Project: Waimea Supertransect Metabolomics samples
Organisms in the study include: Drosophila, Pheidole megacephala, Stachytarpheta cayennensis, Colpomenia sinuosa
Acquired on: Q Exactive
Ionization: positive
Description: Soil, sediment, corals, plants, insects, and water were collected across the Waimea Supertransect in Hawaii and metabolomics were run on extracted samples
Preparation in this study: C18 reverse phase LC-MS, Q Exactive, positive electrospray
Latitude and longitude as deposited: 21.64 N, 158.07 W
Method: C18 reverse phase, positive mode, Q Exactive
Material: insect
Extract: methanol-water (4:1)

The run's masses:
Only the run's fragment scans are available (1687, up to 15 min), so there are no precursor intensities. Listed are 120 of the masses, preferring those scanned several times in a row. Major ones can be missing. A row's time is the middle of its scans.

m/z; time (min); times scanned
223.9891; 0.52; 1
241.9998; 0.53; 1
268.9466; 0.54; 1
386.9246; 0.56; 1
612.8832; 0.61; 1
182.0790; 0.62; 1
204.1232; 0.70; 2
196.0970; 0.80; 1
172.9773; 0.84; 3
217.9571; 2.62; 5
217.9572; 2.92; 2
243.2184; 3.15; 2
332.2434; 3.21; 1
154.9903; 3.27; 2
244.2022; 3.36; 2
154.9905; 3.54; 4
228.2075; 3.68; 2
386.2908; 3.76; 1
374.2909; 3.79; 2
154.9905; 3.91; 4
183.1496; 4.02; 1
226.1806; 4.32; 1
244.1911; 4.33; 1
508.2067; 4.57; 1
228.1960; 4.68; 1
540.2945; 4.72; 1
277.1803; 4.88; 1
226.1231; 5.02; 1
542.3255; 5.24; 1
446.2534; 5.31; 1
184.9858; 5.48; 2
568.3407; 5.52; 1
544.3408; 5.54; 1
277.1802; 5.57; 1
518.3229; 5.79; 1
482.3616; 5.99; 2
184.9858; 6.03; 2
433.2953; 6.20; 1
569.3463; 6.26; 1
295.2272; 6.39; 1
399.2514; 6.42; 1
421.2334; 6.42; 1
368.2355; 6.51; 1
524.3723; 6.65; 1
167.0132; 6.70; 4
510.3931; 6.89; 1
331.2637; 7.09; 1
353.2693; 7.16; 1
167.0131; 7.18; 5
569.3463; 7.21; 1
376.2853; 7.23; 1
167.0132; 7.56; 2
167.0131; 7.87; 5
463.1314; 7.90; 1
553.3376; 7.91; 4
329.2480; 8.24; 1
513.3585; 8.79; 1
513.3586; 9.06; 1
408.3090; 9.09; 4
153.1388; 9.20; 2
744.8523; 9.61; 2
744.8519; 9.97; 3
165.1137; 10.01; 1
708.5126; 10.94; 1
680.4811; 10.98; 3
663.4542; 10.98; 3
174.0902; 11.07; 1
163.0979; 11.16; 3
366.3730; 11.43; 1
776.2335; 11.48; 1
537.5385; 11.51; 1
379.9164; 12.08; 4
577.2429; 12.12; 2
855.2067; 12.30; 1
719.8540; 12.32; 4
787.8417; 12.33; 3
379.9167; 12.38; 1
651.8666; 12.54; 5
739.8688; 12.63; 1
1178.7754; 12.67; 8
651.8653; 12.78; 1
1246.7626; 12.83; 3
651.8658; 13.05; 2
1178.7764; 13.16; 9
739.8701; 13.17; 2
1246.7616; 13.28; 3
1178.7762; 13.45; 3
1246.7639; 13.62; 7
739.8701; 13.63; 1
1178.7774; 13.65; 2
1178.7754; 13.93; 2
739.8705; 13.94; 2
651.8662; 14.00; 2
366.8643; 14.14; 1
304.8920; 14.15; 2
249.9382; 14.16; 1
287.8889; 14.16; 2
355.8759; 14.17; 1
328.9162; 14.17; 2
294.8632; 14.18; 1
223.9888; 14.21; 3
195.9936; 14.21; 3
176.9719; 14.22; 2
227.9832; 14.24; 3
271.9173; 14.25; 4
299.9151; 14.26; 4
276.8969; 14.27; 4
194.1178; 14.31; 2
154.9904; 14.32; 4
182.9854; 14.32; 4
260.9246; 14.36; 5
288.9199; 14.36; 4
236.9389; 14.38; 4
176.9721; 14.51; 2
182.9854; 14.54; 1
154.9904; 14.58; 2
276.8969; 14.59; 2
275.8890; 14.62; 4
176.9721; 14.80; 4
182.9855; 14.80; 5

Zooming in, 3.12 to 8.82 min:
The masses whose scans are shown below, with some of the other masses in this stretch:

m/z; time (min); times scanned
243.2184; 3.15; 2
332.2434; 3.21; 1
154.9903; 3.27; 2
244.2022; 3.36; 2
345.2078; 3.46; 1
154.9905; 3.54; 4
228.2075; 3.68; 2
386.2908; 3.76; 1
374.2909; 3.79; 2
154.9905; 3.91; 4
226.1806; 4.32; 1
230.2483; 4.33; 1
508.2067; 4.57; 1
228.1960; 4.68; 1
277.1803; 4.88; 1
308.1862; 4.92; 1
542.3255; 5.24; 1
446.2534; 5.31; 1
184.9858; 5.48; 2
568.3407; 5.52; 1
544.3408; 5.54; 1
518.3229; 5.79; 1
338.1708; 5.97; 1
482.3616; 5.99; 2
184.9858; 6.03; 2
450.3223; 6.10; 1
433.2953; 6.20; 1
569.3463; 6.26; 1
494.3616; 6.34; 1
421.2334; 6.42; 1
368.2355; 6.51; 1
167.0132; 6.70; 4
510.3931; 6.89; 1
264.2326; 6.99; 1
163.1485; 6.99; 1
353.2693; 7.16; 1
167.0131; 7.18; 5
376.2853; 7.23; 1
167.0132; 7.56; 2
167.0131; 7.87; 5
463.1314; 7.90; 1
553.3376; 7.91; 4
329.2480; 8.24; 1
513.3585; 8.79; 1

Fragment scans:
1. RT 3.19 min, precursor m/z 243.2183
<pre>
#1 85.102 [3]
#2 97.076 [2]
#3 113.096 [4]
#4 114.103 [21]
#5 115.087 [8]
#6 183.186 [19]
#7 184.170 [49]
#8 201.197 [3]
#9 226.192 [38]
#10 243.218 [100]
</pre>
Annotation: Ion C12H27N4O+, likely [M+H]+ of C12H26N4O; structure open.
Assigned peaks: 85.102: C6H13+ (C6H14N4O lost) | 97.076: C5H9N2+ (C7H18N2O lost) | 113.096: C7H13O+ (C5H14N4 lost) | 114.103: C5H12N3+ (C7H15NO lost) | 115.087: C5H11N2O+ (C7H16N2 lost) | 183.186: C11H23N2+ (CH4N2O lost) | 184.170: C11H22NO+ (CH5N3 lost) | 201.197: C11H25N2O+ (CH2N2 lost) | 226.192: C12H24N3O+ (NH3 lost) | 243.218: C12H27N4O+ precursor

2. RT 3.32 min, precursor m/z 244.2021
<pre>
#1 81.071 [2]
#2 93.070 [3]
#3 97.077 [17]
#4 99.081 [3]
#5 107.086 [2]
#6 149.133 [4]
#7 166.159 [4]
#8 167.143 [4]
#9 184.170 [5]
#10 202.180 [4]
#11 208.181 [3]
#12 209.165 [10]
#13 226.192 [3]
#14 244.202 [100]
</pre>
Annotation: Ion C12H26N3O2+, likely [M+H]+ of C12H25N3O2; structure open.
Ranked candidates for C12H25N3O2 [M+H]+: 20% 11-(diaminomethylideneamino)undecanoic acid, NC(N)=NCCCCCCCCCCC(=O)O | 80% none of these
Assigned peaks: 81.071: C6H9+ (C6H17N3O2 lost) | 93.070: C7H9+ | 97.077: C5H9N2+ (C7H17NO2 lost) | 107.086: C8H11+ | 149.133: C11H17+ | 166.159: C11H20N+ (CH6N2O2 lost) | 167.143: C11H19O+ (CH7N3O lost) | 184.170: C11H22NO+ (CH4N2O lost) | 202.180: C11H24NO2+ (CH2N2 lost) | 208.181: C12H22N3+ (2 H2O lost) | 209.165: C12H21N2O+ (H2O + NH3 lost) | 226.192: C12H24N3O+ (H2O lost) | 244.202: C12H26N3O2+ precursor

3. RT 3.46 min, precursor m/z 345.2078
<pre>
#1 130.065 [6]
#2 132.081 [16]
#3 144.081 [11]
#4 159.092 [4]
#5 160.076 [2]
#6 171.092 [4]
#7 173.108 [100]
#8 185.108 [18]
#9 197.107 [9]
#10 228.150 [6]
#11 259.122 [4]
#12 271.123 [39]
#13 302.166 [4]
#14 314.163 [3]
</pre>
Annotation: The ion is C22H25N4+.
Assigned peaks: 130.065: C9H8N+ | 132.081: C9H10N+ | 144.081: C10H10N+ | 173.108: C11H13N2+ (C11H12N2 lost) | 185.108: C12H13N2+ (C10H12N2 lost) | 197.107: C13H13N2+ (C9H12N2 lost) | 228.150: C14H18N3+ (C8H7N lost) | 271.123: C19H15N2+ (C3H10N2 lost)

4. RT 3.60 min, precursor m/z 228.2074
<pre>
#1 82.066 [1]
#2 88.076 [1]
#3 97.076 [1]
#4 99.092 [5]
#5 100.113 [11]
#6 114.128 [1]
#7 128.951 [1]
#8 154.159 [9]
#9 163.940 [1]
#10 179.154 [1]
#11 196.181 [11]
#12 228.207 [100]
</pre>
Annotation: Ion C12H26N3O+, likely [M+H]+ of C12H25N3O; structure open.
Assigned peaks: 82.066: C5H8N+ (C7H18N2O lost) | 88.076: C4H10NO+ (C8H16N2 lost) | 97.076: C5H9N2+ (C7H17NO lost) | 99.092: C5H11N2+ (C7H15NO lost) | 100.113: C6H14N+ (C6H12N2O lost) | 114.128: C7H16N+ (C5H10N2O lost) | 154.159: C10H20N+ (C2H6N2O lost) | 179.154: C11H19N2+ | 196.181: C11H22N3+ (CH4O lost) | 228.207: C12H26N3O+ precursor

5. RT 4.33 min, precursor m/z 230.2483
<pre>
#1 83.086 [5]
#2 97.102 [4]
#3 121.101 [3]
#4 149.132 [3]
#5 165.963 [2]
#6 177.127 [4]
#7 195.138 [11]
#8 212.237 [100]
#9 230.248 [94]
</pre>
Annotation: Ion C14H32NO+, likely [M+H]+ of C14H31NO; structure open.
Assigned peaks: 83.086: C6H11+ | 97.102: C7H13+ | 212.237: C14H30N+ (H2O lost) | 230.248: C14H32NO+ precursor

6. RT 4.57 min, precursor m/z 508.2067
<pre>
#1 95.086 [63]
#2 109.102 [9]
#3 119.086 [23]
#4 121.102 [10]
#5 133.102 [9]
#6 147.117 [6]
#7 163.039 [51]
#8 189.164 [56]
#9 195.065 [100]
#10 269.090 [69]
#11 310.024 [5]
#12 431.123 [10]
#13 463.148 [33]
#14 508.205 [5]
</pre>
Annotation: Formula: undetermined. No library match.

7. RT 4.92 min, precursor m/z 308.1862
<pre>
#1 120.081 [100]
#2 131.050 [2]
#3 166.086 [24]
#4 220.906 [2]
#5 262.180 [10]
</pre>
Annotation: Ion C17H26NO4+, likely [M+H]+ of C17H25NO4; structure open. Likely class: Carboxylic acids and derivatives.
Ranked candidates for C17H25NO4 [M+H]+: 13% O=C(CCCCCCCO)NC(Cc1ccccc1)C(=O)O (in silico) | 6% CCCCCC(O)CC(=O)NC(Cc1ccccc1)C(=O)O (in silico) | 81% none of these
Assigned peaks: 120.081: C8H10N+ (C9H16O4 lost) | 166.086: C9H12NO2+ (C8H14O2 lost) | 262.180: C16H24NO2+ (CH2O2 lost)

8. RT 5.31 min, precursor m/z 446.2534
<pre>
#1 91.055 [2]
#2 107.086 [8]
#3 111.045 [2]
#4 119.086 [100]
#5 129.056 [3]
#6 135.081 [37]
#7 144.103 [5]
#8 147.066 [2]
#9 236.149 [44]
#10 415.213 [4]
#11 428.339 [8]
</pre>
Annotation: The ion is C25H36NO6+.
Assigned peaks: 107.086: C8H11+ | 119.086: C9H11+ | 135.081: C9H11O+ | 236.149: C10H22NO5+ | 415.213: C24H31O6+ (CH5N lost)

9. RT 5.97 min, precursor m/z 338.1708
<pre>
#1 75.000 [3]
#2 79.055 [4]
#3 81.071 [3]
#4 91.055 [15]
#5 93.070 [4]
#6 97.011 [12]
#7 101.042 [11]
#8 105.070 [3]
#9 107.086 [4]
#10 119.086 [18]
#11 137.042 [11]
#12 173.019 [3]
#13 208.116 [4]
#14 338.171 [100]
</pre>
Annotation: Formula: undetermined. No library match.

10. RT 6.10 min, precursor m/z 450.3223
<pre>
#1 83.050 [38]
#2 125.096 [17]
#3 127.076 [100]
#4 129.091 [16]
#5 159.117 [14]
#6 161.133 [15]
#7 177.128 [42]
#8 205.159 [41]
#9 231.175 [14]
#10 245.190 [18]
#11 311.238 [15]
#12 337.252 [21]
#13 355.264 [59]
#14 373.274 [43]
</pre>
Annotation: Ion C26H44NO5+, likely [M+NH4]+ of C26H40O5; structure open. Likely class: Steroids and steroid derivatives.
Assigned peaks: 83.050: C5H7O+ | 125.096: C8H13O+ | 127.076: C7H11O2+ | 129.091: C7H13O2+ | 159.117: C12H15+ | 161.133: C12H17+ | 177.128: C12H17O+ | 205.159: C14H21O+ | 231.175: C16H23O+ | 355.264: C24H35O2+

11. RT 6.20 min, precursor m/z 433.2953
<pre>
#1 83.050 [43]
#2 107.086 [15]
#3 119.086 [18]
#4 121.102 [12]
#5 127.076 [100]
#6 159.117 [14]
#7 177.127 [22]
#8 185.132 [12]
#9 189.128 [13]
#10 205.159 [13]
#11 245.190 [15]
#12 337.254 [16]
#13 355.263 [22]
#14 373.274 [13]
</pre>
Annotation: The ion is C26H41O5+.
Assigned peaks: 83.050: C5H7O+ | 107.086: C8H11+ | 119.086: C9H11+ | 121.102: C9H13+ | 127.076: C7H11O2+ | 159.117: C12H15+ | 177.127: C12H17O+ | 189.128: C13H17O+ | 205.159: C14H21O+ | 245.190: C17H25O+ (C9H16O4 lost) | 337.254: C24H33O+

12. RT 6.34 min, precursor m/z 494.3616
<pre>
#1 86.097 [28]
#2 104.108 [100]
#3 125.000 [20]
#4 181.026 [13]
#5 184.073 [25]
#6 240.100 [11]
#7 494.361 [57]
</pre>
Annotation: Lipid LPC O-17:1 (C25H52NO6P, [M+H]+); chains and positions are not fixed.
Assigned peaks: 86.097: C5H12N+ | 104.108: C5H14NO+ | 125.000: C2H6O4P+ | 181.026: C5H10O5P+ | 184.073: C5H15NO4P+ | 240.100: C8H19NO5P+ | 494.361: C25H53NO6P+ precursor

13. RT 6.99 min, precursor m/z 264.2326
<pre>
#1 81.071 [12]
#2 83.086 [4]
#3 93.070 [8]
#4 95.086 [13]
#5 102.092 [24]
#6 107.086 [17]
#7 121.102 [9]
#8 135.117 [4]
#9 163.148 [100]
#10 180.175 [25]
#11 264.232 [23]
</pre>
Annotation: The ion is C17H30NO+.
Assigned peaks: 81.071: C6H9+ (C11H21NO lost) | 93.070: C7H9+ (C10H21NO lost) | 95.086: C7H11+ (C10H19NO lost) | 102.092: C5H12NO+ (C12H18 lost) | 107.086: C8H11+ (C9H19NO lost) | 121.102: C9H13+ (C8H17NO lost) | 135.117: C10H15+ (C7H15NO lost) | 163.148: C12H19+ (C5H11NO lost) | 180.175: C12H22N+ (C5H8O lost) | 264.232: C17H30NO+ precursor

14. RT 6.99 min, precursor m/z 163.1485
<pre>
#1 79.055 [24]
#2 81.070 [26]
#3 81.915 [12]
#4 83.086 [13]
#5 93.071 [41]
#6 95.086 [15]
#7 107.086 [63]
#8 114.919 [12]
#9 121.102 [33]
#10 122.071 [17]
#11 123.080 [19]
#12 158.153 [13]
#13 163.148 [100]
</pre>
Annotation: The ion is C12H19+.
Assigned peaks: 79.055: C6H7+ (C6H12 lost) | 81.070: C6H9+ (C6H10 lost) | 83.086: C6H11+ (C6H8 lost) | 93.071: C7H9+ (C5H10 lost) | 95.086: C7H11+ (C5H8 lost) | 107.086: C8H11+ (C4H8 lost) | 121.102: C9H13+ (C3H6 lost) | 163.148: C12H19+ precursor

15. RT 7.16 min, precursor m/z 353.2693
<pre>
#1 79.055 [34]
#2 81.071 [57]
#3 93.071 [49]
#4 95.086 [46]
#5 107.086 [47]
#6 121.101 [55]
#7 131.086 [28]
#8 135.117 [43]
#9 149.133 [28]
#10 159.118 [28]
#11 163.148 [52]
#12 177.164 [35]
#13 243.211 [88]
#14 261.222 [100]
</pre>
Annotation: Probably MG 18:3, C21H36O4, as [M+H]+.
Assigned peaks: 79.055: C6H7+ | 81.071: C6H9+ | 93.071: C7H9+ | 95.086: C7H11+ | 107.086: C8H11+ | 121.101: C9H13+ | 131.086: C10H11+ | 135.117: C10H15+ | 149.133: C11H17+ | 159.118: C12H15+ | 163.148: C12H19+ (C9H18O4 lost) | 177.164: C13H21+ (C8H16O4 lost) | 243.211: C18H27+ | 261.222: C18H29O+ (C3H8O3 lost)

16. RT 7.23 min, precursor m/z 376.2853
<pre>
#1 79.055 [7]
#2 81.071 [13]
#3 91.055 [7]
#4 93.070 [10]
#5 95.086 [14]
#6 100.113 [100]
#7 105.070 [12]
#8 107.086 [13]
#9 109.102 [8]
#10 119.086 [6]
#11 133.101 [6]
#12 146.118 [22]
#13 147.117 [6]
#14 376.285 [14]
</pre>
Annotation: The ion is C23H38NO3+.
Assigned peaks: 79.055: C6H7+ | 81.071: C6H9+ | 91.055: C7H7+ | 93.070: C7H9+ | 95.086: C7H11+ | 100.113: C6H14N+ | 105.070: C8H9+ | 107.086: C8H11+ | 109.102: C8H13+ | 119.086: C9H11+ | 133.101: C10H13+ | 146.118: C7H16NO2+ | 147.117: C11H15+ | 376.285: C23H38NO3+ precursor

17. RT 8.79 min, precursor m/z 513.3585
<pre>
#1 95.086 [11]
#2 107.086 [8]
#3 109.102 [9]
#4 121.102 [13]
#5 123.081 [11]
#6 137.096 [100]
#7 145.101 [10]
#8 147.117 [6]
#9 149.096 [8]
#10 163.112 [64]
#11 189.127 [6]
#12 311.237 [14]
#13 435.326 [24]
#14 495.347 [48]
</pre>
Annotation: The ion is C32H49O5+.
Assigned peaks: 95.086: C7H11+ | 107.086: C8H11+ | 109.102: C8H13+ | 121.102: C9H13+ | 123.081: C8H11O+ | 137.096: C9H13O+ | 145.101: C11H13+ | 147.117: C11H15+ | 149.096: C10H13O+ | 163.112: C11H15O+ | 189.127: C13H17O+ | 311.237: C22H31O+ | 495.347: C32H47O4+ (H2O lost)

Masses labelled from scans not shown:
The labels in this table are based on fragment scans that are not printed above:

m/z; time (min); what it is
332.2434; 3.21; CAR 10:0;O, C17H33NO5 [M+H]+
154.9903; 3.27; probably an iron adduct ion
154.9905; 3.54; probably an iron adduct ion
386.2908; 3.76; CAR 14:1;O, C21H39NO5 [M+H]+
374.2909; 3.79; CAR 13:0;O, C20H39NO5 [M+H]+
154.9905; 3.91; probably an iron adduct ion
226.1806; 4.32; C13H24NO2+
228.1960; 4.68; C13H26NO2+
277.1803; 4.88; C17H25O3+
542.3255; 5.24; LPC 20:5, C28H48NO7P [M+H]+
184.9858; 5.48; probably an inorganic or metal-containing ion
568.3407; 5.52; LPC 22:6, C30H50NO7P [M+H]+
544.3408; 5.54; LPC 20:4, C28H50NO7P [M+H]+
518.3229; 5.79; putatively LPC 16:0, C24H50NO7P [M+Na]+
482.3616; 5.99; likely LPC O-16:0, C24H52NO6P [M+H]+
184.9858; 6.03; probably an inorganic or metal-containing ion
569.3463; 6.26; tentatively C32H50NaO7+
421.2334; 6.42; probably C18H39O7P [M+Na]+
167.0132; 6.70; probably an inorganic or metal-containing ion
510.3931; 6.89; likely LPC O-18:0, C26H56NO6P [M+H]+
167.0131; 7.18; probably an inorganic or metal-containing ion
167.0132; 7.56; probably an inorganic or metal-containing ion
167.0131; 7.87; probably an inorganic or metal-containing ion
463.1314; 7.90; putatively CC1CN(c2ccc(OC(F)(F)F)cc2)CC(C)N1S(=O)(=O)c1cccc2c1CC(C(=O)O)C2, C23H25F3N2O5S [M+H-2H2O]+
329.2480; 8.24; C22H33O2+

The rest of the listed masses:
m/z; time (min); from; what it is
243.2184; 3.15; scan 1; probably C12H26N4O [M+H]+
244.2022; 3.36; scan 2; probably C12H25N3O2 [M+H]+
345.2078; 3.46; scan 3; C22H25N4+
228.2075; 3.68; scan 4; probably C12H25N3O [M+H]+
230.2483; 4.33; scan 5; probably C14H31NO [M+H]+
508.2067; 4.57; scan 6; unknown
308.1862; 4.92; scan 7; probably C17H25NO4 [M+H]+
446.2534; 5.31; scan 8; C25H36NO6+
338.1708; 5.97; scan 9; unknown
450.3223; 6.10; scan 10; probably C26H40O5 [M+NH4]+
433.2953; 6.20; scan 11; C26H41O5+
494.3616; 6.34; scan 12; LPC O-17:1, C25H52NO6P [M+H]+
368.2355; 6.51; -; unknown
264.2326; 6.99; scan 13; C17H30NO+
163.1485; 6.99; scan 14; C12H19+
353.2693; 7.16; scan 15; likely MG 18:3, C21H36O4 [M+H]+
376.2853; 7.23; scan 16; C23H38NO3+
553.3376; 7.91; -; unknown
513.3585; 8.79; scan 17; C32H49O5+